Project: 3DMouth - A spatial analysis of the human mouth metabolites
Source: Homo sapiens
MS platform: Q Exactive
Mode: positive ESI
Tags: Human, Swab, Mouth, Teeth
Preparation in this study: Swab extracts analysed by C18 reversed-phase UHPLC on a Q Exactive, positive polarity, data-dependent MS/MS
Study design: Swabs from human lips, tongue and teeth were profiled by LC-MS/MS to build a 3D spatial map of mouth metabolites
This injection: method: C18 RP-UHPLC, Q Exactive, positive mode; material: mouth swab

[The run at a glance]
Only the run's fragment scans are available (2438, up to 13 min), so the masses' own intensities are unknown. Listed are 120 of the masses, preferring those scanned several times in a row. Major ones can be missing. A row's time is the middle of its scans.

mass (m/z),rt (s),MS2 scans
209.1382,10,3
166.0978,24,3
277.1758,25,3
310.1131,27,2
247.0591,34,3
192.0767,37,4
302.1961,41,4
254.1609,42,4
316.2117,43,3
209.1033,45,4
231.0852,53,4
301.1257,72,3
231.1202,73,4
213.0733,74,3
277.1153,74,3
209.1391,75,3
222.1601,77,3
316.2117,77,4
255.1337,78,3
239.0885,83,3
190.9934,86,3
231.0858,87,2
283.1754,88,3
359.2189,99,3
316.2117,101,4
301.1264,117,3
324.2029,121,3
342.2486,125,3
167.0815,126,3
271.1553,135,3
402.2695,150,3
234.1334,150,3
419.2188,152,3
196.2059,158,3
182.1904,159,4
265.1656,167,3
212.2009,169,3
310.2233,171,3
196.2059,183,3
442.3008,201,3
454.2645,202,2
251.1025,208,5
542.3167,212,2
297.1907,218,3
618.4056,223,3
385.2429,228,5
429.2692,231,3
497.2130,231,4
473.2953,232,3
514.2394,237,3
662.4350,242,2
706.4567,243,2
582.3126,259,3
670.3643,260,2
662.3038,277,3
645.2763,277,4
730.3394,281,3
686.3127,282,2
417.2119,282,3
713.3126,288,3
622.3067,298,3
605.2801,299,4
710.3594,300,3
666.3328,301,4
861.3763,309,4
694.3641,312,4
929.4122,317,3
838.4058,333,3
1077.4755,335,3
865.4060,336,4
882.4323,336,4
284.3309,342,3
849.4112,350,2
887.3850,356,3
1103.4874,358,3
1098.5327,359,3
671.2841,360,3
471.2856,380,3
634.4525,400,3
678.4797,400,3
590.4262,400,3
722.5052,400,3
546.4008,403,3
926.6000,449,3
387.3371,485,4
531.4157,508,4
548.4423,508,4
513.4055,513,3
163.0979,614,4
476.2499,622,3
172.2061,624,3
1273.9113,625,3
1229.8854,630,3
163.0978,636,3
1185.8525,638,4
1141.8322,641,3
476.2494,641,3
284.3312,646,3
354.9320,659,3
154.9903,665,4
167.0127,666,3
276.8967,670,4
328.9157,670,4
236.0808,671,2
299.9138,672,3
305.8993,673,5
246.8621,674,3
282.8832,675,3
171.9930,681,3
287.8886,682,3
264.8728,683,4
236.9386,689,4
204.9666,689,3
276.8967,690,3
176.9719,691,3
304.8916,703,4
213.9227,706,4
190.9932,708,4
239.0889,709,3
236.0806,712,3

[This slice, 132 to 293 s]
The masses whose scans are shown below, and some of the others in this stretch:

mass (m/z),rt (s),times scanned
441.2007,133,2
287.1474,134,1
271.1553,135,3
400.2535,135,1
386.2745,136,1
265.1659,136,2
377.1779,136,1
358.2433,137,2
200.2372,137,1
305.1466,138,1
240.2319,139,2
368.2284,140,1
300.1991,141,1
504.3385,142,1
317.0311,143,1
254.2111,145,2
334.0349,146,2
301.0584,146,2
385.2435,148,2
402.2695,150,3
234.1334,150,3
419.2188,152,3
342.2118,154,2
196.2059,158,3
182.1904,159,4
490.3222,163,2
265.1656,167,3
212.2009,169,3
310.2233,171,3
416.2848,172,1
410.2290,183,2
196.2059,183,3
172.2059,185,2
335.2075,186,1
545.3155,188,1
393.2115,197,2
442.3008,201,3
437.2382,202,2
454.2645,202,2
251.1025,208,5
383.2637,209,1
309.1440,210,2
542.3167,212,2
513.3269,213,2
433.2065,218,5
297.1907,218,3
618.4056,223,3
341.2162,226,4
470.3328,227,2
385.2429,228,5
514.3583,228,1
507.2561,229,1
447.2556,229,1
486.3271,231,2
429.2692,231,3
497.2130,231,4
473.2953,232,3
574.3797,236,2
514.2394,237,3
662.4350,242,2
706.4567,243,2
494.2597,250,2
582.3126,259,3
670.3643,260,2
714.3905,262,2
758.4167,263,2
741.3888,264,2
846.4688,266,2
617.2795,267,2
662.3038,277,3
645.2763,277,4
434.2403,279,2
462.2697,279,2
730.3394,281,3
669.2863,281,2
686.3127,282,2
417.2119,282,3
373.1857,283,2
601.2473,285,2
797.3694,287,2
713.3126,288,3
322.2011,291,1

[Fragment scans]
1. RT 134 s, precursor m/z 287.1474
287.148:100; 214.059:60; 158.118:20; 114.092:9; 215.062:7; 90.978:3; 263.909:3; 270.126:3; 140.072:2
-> Tentative composition C13H20N4NaO2+. This ion alone may not settle the call. Confidence 0.76.
Peak formulas, by exact mass:
- 90.978 C3NaO2+
- 114.092 C6H12NO+
- 158.118 C8H16NO2+
- 214.059 C9H9N3NaO2+ (loss of C4H11N)
- 287.148 C13H20N4NaO2+ precursor

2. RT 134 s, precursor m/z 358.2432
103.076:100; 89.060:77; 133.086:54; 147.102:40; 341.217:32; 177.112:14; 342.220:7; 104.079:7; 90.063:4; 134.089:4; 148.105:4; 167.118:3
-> Likely COCCOCCOCCOCCOCCOCCOCCO (C15H32O8, [M+NH4]+). Confidence 0.76. Likely class: Organooxygen compounds.
Ranked candidates for C15H32O8 [M+NH4]+:
- COCCOCCOCCOCCOCCOCCOCCO (76%)
- something else (24%)
Peak formulas, by exact mass:
- 89.060 C4H9O2+
- 103.076 C5H11O2+ from *CCOCCOC
- 147.102 C7H15O3+ from *CCOCCOCCOC
- 177.112 C8H17O4+
- 341.217 C15H33O8+ (loss of NH3)

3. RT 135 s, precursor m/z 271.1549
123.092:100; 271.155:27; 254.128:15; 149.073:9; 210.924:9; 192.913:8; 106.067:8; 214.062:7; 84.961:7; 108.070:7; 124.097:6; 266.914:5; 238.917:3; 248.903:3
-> C15H19N4O+; most likely C15H18N4O as [M+H]+. No structure assigned. Confidence 0.83.
Ranked candidates for C15H18N4O [M+H]+:
- 1,3-bis(5-amino-2-methylphenyl)urea, Cc1ccc(N)cc1NC(=O)Nc1cc(N)ccc1C (19%)
- 1,3-bis(3-amino-4-methylphenyl)urea, Cc1ccc(NC(=O)Nc2ccc(C)c(N)c2)cc1N (9%)
- something else (72%)
Peak formulas, by exact mass:
- 106.067 C7H8N+
- 123.092 C7H11N2+
- 149.073 C8H9N2O+
- 254.128 C15H16N3O+ (loss of NH3)
- 271.155 C15H19N4O+ precursor

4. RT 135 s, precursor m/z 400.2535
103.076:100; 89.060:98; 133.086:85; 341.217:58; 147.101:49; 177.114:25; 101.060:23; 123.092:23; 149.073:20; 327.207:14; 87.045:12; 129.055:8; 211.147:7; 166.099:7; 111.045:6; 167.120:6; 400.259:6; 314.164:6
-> C17H38NO9+; most likely C17H34O9 as [M+NH4]+. No structure assigned. This scan alone may not settle the call. Confidence 0.75.
Peak formulas, by exact mass:
- 87.045 C4H7O2+
- 89.060 C4H9O2+
- 101.060 C5H9O2+
- 103.076 C5H11O2+
- 111.045 C6H7O2+
- 129.055 C6H9O3+
- 147.101 C7H15O3+
- 177.114 C8H17O4+
- 211.147 C16H19+
- 341.217 C15H33O8+ (loss of C2H5NO)
- 400.259 C17H38NO9+ precursor

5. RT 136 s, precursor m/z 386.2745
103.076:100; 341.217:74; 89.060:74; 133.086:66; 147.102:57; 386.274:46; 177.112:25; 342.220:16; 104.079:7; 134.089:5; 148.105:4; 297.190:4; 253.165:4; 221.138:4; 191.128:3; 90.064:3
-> Tentative composition C17H40NO8+. Confidence 0.59.
Peak formulas, by exact mass:
- 89.060 C4H9O2+
- 103.076 C5H11O2+
- 147.102 C7H15O3+
- 177.112 C8H17O4+
- 341.217 C15H33O8+ (loss of C2H7N)
- 386.274 C17H40NO8+ precursor

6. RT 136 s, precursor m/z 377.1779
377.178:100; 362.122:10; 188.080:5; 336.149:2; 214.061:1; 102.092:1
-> The ion is C15H30NaO9+. This ion alone may not settle the call.

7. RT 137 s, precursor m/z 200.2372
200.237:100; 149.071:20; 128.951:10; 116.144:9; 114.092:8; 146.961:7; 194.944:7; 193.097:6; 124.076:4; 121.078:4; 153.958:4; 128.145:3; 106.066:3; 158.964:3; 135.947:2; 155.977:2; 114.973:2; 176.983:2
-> Tentative composition C13H30N+. This scan alone may not settle the call.

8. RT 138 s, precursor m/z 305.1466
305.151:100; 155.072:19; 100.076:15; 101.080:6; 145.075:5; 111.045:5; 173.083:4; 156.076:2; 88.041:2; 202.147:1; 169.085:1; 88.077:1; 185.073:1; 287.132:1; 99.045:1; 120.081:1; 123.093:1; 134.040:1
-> C14H22N2NaO4+; most likely C14H22N2O4 as [M+Na]+. No structure assigned. This ion alone may not settle the call. Confidence 0.89.
Peak formulas, by exact mass:
- 88.041 C3H6NO2+
- 88.077 C4H10NO+
- 99.045 C5H7O2+
- 100.076 C5H10NO+
- 111.045 C6H7O2+
- 120.081 C8H10N+
- 123.093 C7H11N2+
- 185.073 C11H9N2O+
- 305.151 C14H22N2NaO4+ precursor

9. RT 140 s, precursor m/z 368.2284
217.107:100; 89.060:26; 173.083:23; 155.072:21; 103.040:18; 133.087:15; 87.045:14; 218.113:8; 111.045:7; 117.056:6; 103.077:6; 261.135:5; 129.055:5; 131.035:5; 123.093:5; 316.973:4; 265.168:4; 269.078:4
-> By mass alone: 89.060 C4H9O2+, 87.045 C4H7O2+.

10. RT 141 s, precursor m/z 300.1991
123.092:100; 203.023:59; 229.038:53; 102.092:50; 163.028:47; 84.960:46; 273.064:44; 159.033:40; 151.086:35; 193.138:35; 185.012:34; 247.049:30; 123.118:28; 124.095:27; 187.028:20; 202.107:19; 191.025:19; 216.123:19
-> Tentative composition C12H30NO7+. The call may need more than this one scan. Some main peaks are unassigned, so the spectrum may be mixed.

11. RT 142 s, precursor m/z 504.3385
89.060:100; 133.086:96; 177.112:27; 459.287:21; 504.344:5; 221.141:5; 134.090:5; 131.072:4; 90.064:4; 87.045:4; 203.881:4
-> Tentatively CCOCCOCCOCCOCCOCCOCCOCCOCCOCCOCCO (C22H46O11, [M+NH4]+). Confidence 0.64. Likely class: Organooxygen compounds.
Ranked candidates for C22H46O11 [M+NH4]+:
- CCOCCOCCOCCOCCOCCOCCOCCOCCOCCOCCO (64%)
- OCCOCCOCCOCCOCCCCOCCOCCOCCOCCOCCO (3%)
- something else (33%)
Peak formulas, by exact mass:
- 89.060 C4H9O2+
- 177.112 C8H17O4+
- 504.344 C22H50NO11+ precursor

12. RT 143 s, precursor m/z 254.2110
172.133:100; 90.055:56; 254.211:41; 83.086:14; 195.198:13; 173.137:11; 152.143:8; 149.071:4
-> Tentative composition C15H28NO2+. Confidence 0.55.
Peak formulas, by exact mass:
- 83.086 C6H11+
- 90.055 C3H8NO2+
- 152.143 C10H18N+
- 172.133 C9H18NO2+ (loss of C6H10)
- 254.211 C15H28NO2+ precursor

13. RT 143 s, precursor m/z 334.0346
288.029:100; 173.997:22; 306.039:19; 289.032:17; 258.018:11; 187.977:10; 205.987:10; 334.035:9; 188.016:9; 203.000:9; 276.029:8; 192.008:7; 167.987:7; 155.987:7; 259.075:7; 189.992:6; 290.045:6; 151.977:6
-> Likely iron adduct ion: FeC11H18O8+. Confidence 0.80.

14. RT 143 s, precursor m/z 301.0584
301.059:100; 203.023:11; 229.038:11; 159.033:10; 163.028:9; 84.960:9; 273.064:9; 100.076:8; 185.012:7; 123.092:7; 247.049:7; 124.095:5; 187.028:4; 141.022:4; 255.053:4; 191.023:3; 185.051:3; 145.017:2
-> Reads as metal adduct ion. Confidence 0.79.

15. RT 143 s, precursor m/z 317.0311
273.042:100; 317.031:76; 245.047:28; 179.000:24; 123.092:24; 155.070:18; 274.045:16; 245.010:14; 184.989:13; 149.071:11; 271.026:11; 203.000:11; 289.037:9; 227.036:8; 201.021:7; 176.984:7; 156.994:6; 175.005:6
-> Mass differences fit CO2 to 273.042, CH2O2 to 271.026, C5H8O4 to 184.989.

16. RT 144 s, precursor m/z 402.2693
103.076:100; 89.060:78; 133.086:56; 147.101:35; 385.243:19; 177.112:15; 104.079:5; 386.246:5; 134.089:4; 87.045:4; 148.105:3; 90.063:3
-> Likely COCCOCCOCCOCCOCCOCCOCCOCCO (C17H36O9, [M+NH4]+). Confidence 0.77. Likely class: Organooxygen compounds.
Ranked candidates for C17H36O9 [M+NH4]+:
- COCCOCCOCCOCCOCCOCCOCCOCCO (77%)
- something else (23%)
Peak formulas, by exact mass:
- 89.060 C4H9O2+
- 103.076 C5H11O2+ from *CCOCCOC
- 147.101 C7H15O3+ from *CCOCCOCCOC
- 177.112 C8H17O4+
- 385.243 C17H37O9+ (loss of NH3)

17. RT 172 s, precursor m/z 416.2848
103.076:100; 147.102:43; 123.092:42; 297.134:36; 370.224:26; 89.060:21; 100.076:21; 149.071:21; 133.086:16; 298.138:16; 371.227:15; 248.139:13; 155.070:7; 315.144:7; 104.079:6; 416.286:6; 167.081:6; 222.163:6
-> The ion is C18H42NO9+. Confidence 0.98.
Peak formulas, by exact mass:
- 89.060 C4H9O2+
- 103.076 C5H11O2+
- 147.102 C7H15O3+
- 371.227 C16H35O9+ (loss of C2H7N)
- 416.286 C18H42NO9+ precursor

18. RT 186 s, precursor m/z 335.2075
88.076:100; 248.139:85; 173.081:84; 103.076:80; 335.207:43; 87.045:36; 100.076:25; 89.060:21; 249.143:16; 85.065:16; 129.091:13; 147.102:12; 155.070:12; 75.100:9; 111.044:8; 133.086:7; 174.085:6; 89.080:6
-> C17H27N4O3+; most likely C17H26N4O3 as [M+H]+. No structure assigned. Confidence 0.90.
Peak formulas, by exact mass:
- 85.065 C5H9O+
- 87.045 C4H7O2+
- 88.076 C4H10NO+
- 100.076 C5H10NO+
- 103.076 C5H11O2+
- 111.044 C6H7O2+
- 129.091 C7H13O2+
- 147.102 C7H15O3+
- 248.139 C13H18N3O2+ (loss of C4H9NO)
- 335.207 C17H27N4O3+ precursor

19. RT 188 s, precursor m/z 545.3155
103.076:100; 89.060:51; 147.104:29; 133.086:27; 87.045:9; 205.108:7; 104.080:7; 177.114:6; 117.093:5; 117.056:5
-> The ion is C24H49O13+. Confidence 0.98.
Peak formulas, by exact mass:
- 87.045 C4H7O2+
- 89.060 C4H9O2+
- 103.076 C5H11O2+
- 117.056 C5H9O3+
- 117.093 C6H13O2+
- 147.104 C7H15O3+
- 177.114 C8H17O4+
- 205.108 C9H17O5+

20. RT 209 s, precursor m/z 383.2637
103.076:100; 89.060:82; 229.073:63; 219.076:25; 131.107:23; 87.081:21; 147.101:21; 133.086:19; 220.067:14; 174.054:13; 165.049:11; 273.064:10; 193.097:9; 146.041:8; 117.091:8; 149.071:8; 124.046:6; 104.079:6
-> C18H39O8+; most likely C18H38O8 as [M+H]+. No structure assigned. Confidence 0.97.
Ranked candidates for C18H38O8 [M+H]+:
- CCCOCCOCCOCCOCCOCCOCCOCCOC (51%)
- COCCOCCOCCOCCOCCOCCOCCOC(C)C (13%)
- something else (36%)
Peak formulas, by exact mass:
- 87.081 C5H11O+
- 89.060 C4H9O2+
- 103.076 C5H11O2+
- 117.091 C6H13O2+
- 131.107 C7H15O2+
- 147.101 C7H15O3+

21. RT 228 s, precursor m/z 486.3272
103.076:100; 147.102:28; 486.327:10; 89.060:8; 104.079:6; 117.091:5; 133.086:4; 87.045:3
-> Tentatively C=CCOCCOCCOCCOCCOCCOCCOCCOCCOCCOC (C22H44O10, [M+NH4]+). Confidence 0.58. Likely class: Organooxygen compounds.
Ranked candidates for C22H44O10 [M+NH4]+:
- C=CCOCCOCCOCCOCCOCCOCCOCCOCCOCCOC (58%)
- something else (42%)
Peak formulas, by exact mass:
- 89.060 C4H9O2+
- 103.076 C5H11O2+
- 117.091 C6H13O2+
- 147.102 C7H15O3+
- 486.327 C22H48NO10+ precursor

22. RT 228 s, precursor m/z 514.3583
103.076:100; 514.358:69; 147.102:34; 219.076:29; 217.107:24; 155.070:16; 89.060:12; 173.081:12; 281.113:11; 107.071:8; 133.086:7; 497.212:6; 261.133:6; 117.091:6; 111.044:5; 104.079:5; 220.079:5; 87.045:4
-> Tentative composition C24H52NO10+. This ion alone may not settle the call. Confidence 0.61.
Peak formulas, by exact mass:
- 87.045 C4H7O2+
- 89.060 C4H9O2+
- 103.076 C5H11O2+
- 107.071 C4H11O3+
- 111.044 C6H7O2+
- 117.091 C6H13O2+
- 147.102 C7H15O3+
- 217.107 C10H17O5+
- 261.133 C12H21O6+
- 514.358 C24H52NO10+ precursor

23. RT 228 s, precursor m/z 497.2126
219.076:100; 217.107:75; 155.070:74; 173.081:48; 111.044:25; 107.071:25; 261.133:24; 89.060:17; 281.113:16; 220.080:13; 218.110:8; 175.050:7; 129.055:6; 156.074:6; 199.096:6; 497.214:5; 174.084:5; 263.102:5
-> Likely magnesium adduct ion: MgC17H37N4O9S+. Confidence 0.82.

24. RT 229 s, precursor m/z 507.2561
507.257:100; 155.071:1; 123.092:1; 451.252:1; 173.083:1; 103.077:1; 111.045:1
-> Elutes with scan 21, and the two masses fit one molecule, C22H44O10, as [M+NH4]+ there and [M+K]+ here. Tentatively C=CCOCCOCCOCCOCCOCCOCCOCCOCCOCCOC (C22H44O10, [M+K]+). This ion alone may not settle the call. Confidence 0.53.
Peak formulas, by exact mass:
- 103.077 C5H11O2+
- 111.045 C6H7O2+
- 507.257 C22H44KO10+ precursor

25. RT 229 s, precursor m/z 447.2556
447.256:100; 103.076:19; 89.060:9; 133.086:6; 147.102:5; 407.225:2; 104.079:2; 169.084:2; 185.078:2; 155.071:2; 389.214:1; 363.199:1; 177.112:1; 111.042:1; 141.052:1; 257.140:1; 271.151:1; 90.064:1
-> C20H40NaO9+; most likely C20H40O9 as [M+Na]+. No structure assigned. Confidence 0.78.
Peak formulas, by exact mass:
- 89.060 C4H9O2+
- 103.076 C5H11O2+
- 111.042 C4H8NaO2+
- 141.052 C5H10NaO3+
- 147.102 C7H15O3+
- 169.084 C7H14NaO3+
- 177.112 C8H17O4+
- 185.078 C7H14NaO4+
- 271.151 C12H24NaO5+
- 447.256 C20H40NaO9+ precursor

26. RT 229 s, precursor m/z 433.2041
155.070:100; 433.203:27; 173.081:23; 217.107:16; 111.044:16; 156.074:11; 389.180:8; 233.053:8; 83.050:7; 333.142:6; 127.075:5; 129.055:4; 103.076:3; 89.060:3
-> Tentatively 1,4,7,14,17,20-hexaoxacyclohexacosane-8,13,21,26-tetrone, O=C1CCCCC(=O)OCCOCCOC(=O)CCCCC(=O)OCCOCCO1 (C20H32O10, [M+H]+). Confidence 0.66. Likely class: Carboxylic acids and derivatives.
Ranked candidates for C20H32O10 [M+H]+:
- 1,4,7,14,17,20-hexaoxacyclohexacosane-8,13,21,26-tetrone, O=C1CCCCC(=O)OCCOCCOC(=O)CCCCC(=O)OCCOCCO1 (66%)
- something else (34%)
Peak formulas, by exact mass:
- 83.050 C5H7O+
- 111.044 C6H7O2+
- 127.075 C7H11O2+
- 129.055 C6H9O3+
- 217.107 C10H17O5+
- 389.180 C18H29O9+ (loss of C2H4O)

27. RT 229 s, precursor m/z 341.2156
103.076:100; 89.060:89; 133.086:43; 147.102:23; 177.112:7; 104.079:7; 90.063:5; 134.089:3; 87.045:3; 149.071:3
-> [M+H]+ of C15H32O8; a weak lead is COCCOCCOCCOCCOCCOCCOCCO or something close to it. Confidence 0.52.
Ranked candidates for C15H32O8 [M+H]+:
- COCCOCCOCCOCCOCCOCCOCCO (50%)
- something else (50%)
Peak formulas, by exact mass:
- 89.060 C4H9O2+
- 103.076 C5H11O2+
- 147.102 C7H15O3+
- 177.112 C8H17O4+

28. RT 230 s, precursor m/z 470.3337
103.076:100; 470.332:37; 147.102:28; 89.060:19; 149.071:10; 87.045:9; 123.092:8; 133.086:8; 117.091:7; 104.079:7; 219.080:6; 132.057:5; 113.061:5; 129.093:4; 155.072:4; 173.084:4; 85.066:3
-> By mass alone: 89.060 C4H9O2+, 87.045 C4H7O2+.

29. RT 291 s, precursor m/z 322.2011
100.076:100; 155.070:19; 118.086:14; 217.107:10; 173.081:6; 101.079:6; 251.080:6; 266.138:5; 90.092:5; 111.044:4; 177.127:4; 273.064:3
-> C18H28NO4+; most likely C18H27NO4 as [M+H]+. No structure assigned. Confidence 0.96.
Peak formulas, by exact mass:
- 90.092 C4H12NO+
- 100.076 C5H10NO+
- 111.044 C6H7O2+
- 118.086 C5H12NO2+
- 266.138 C14H20NO4+ (loss of C4H8)

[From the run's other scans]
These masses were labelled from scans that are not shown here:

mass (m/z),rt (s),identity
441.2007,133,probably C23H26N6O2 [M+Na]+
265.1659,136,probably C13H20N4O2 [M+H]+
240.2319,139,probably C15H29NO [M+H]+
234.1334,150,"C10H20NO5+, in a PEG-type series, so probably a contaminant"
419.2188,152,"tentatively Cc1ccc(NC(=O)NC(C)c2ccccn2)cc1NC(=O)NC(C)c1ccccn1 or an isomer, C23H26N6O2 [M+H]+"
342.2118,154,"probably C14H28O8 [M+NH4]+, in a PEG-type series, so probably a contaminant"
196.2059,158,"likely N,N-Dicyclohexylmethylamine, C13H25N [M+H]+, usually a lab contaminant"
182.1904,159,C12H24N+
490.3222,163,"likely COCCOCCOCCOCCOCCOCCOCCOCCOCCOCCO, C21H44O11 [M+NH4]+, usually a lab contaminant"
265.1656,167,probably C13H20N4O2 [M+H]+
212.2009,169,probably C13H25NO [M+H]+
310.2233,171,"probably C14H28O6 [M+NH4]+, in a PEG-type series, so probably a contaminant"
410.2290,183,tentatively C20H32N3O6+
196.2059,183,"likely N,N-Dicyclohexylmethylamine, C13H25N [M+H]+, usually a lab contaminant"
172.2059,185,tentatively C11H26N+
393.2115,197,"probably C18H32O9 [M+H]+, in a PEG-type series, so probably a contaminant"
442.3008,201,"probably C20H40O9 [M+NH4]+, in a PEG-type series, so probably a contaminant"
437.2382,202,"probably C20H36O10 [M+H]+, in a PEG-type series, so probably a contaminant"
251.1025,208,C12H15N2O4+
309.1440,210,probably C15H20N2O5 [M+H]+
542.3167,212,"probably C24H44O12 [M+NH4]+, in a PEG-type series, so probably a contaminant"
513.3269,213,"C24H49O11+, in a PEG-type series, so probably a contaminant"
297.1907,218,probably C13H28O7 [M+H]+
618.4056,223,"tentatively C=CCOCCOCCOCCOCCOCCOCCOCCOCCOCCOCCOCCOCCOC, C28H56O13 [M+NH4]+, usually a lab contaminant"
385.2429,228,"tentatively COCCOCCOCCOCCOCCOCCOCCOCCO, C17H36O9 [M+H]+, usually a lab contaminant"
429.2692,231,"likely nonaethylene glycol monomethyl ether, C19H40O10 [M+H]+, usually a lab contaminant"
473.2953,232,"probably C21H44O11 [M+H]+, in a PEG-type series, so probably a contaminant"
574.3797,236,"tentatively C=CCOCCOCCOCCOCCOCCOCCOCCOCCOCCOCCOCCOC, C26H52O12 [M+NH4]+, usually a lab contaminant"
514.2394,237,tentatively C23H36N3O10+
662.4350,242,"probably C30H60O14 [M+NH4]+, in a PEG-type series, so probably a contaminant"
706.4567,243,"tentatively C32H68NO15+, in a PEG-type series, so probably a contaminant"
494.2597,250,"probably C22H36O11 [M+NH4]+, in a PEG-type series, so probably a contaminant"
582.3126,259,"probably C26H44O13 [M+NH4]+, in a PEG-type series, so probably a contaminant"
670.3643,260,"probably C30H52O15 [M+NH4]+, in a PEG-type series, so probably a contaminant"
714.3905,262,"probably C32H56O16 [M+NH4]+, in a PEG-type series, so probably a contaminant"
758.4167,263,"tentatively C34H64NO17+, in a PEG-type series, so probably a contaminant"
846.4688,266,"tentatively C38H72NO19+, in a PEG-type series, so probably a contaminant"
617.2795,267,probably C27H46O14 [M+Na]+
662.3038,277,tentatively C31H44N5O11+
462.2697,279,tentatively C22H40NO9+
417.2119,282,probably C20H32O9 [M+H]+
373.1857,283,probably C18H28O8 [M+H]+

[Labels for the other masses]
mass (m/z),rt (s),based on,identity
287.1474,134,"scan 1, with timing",probably [M+Na]+ of the molecule that gives 265.1659 (C13H20N4O2)
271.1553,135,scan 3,probably C15H18N4O [M+H]+
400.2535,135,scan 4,probably C17H34O9 [M+NH4]+
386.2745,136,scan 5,"tentatively C17H40NO8+, in a PEG-type series, so probably a contaminant"
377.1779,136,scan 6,probably C15H30NaO9+
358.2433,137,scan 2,"likely COCCOCCOCCOCCOCCOCCOCCO, C15H32O8 [M+NH4]+, usually a lab contaminant"
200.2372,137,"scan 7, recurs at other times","tentatively C13H30N+ (perhaps background, or a peak's tail)"
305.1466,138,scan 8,probably C14H22N2O4 [M+Na]+
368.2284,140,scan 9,unlabelled
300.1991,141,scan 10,tentatively C12H30NO7+ (the spectrum may be mixed)
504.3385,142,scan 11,"tentatively CCOCCOCCOCCOCCOCCOCCOCCOCCOCCOCCO, C22H46O11 [M+NH4]+, usually a lab contaminant"
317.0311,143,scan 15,unlabelled
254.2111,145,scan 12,tentatively C15H28NO2+
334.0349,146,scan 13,probably an iron adduct ion
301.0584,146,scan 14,probably a metal adduct ion
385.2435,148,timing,"probably [M+H]+ of the molecule that gives 402.2695 (likely COCCOCCOCCOCCOCCOCCOCCOCCO), usually a lab contaminant"
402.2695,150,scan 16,"likely COCCOCCOCCOCCOCCOCCOCCOCCO, C17H36O9 [M+NH4]+, usually a lab contaminant"
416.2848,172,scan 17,"C18H42NO9+, in a PEG-type series, so probably a contaminant"
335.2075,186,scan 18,probably C17H26N4O3 [M+H]+
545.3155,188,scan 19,C24H49O13+
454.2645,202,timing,"probably [M+NH4]+ of the molecule that gives 437.2382 (C20H36O10), in a PEG-type series, so probably a contaminant"
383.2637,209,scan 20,probably C18H38O8 [M+H]+
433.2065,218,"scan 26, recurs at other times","tentatively 1,4,7,14,17,20-hexaoxacyclohexacosane-8,13,21,26-tetrone, C20H32O10 [M+H]+, usually a lab contaminant (perhaps background, or a peak's tail)"
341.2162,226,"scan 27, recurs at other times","tentatively COCCOCCOCCOCCOCCOCCOCCO or an isomer, C15H32O8 [M+H]+, usually a lab contaminant (perhaps background, or a peak's tail)"
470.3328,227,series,"probably an ethoxylated polymer, in a series 44.026 Da apart in neutral mass"
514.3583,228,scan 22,"tentatively C24H52NO10+, in a PEG-type series, so probably a contaminant"
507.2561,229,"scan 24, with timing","probably [M+K]+ of the molecule that gives 486.3271 (tentatively C=CCOCCOCCOCCOCCOCCOCCOCCOCCOCCOC), usually a lab contaminant"
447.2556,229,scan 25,probably C20H40O9 [M+Na]+
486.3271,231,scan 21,"tentatively C=CCOCCOCCOCCOCCOCCOCCOCCOCCOCCOC, C22H44O10 [M+NH4]+, usually a lab contaminant"
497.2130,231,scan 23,probably a magnesium adduct ion
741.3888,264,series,"probably an ethoxylated polymer, in a series 44.026 Da apart in neutral mass"
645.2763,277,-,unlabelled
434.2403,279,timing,probably [M+NH4]+ of the molecule that gives 417.2119 (C20H32O9)
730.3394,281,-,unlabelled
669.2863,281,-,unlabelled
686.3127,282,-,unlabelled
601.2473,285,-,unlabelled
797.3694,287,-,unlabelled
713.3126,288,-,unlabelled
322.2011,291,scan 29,probably C18H27NO4 [M+H]+

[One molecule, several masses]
- At 136 s, 2 masses probably come from one molecule, C13H20N4O2: 265.1659 [M+H]+ and 287.1474 [M+Na]+.
- At 150 s, 2 masses probably come from one molecule, likely COCCOCCOCCOCCOCCOCCOCCOCCO (C17H36O9), usually a lab contaminant: 402.2695 [M+NH4]+ and 385.2435 [M+H]+.
- At 202 s, 2 masses probably come from one molecule, C20H36O10, in a PEG-type series, so probably a contaminant: 437.2382 [M+H]+ and 454.2645 [M+NH4]+.
- At 231 s, 2 masses probably come from one molecule, tentatively C=CCOCCOCCOCCOCCOCCOCCOCCOCCOCCOC (C22H44O10), usually a lab contaminant: 486.3271 [M+NH4]+ and 507.2561 [M+K]+.
- At 282 s, 2 masses probably come from one molecule, C20H32O9: 417.2119 [M+H]+ and 434.2403 [M+NH4]+.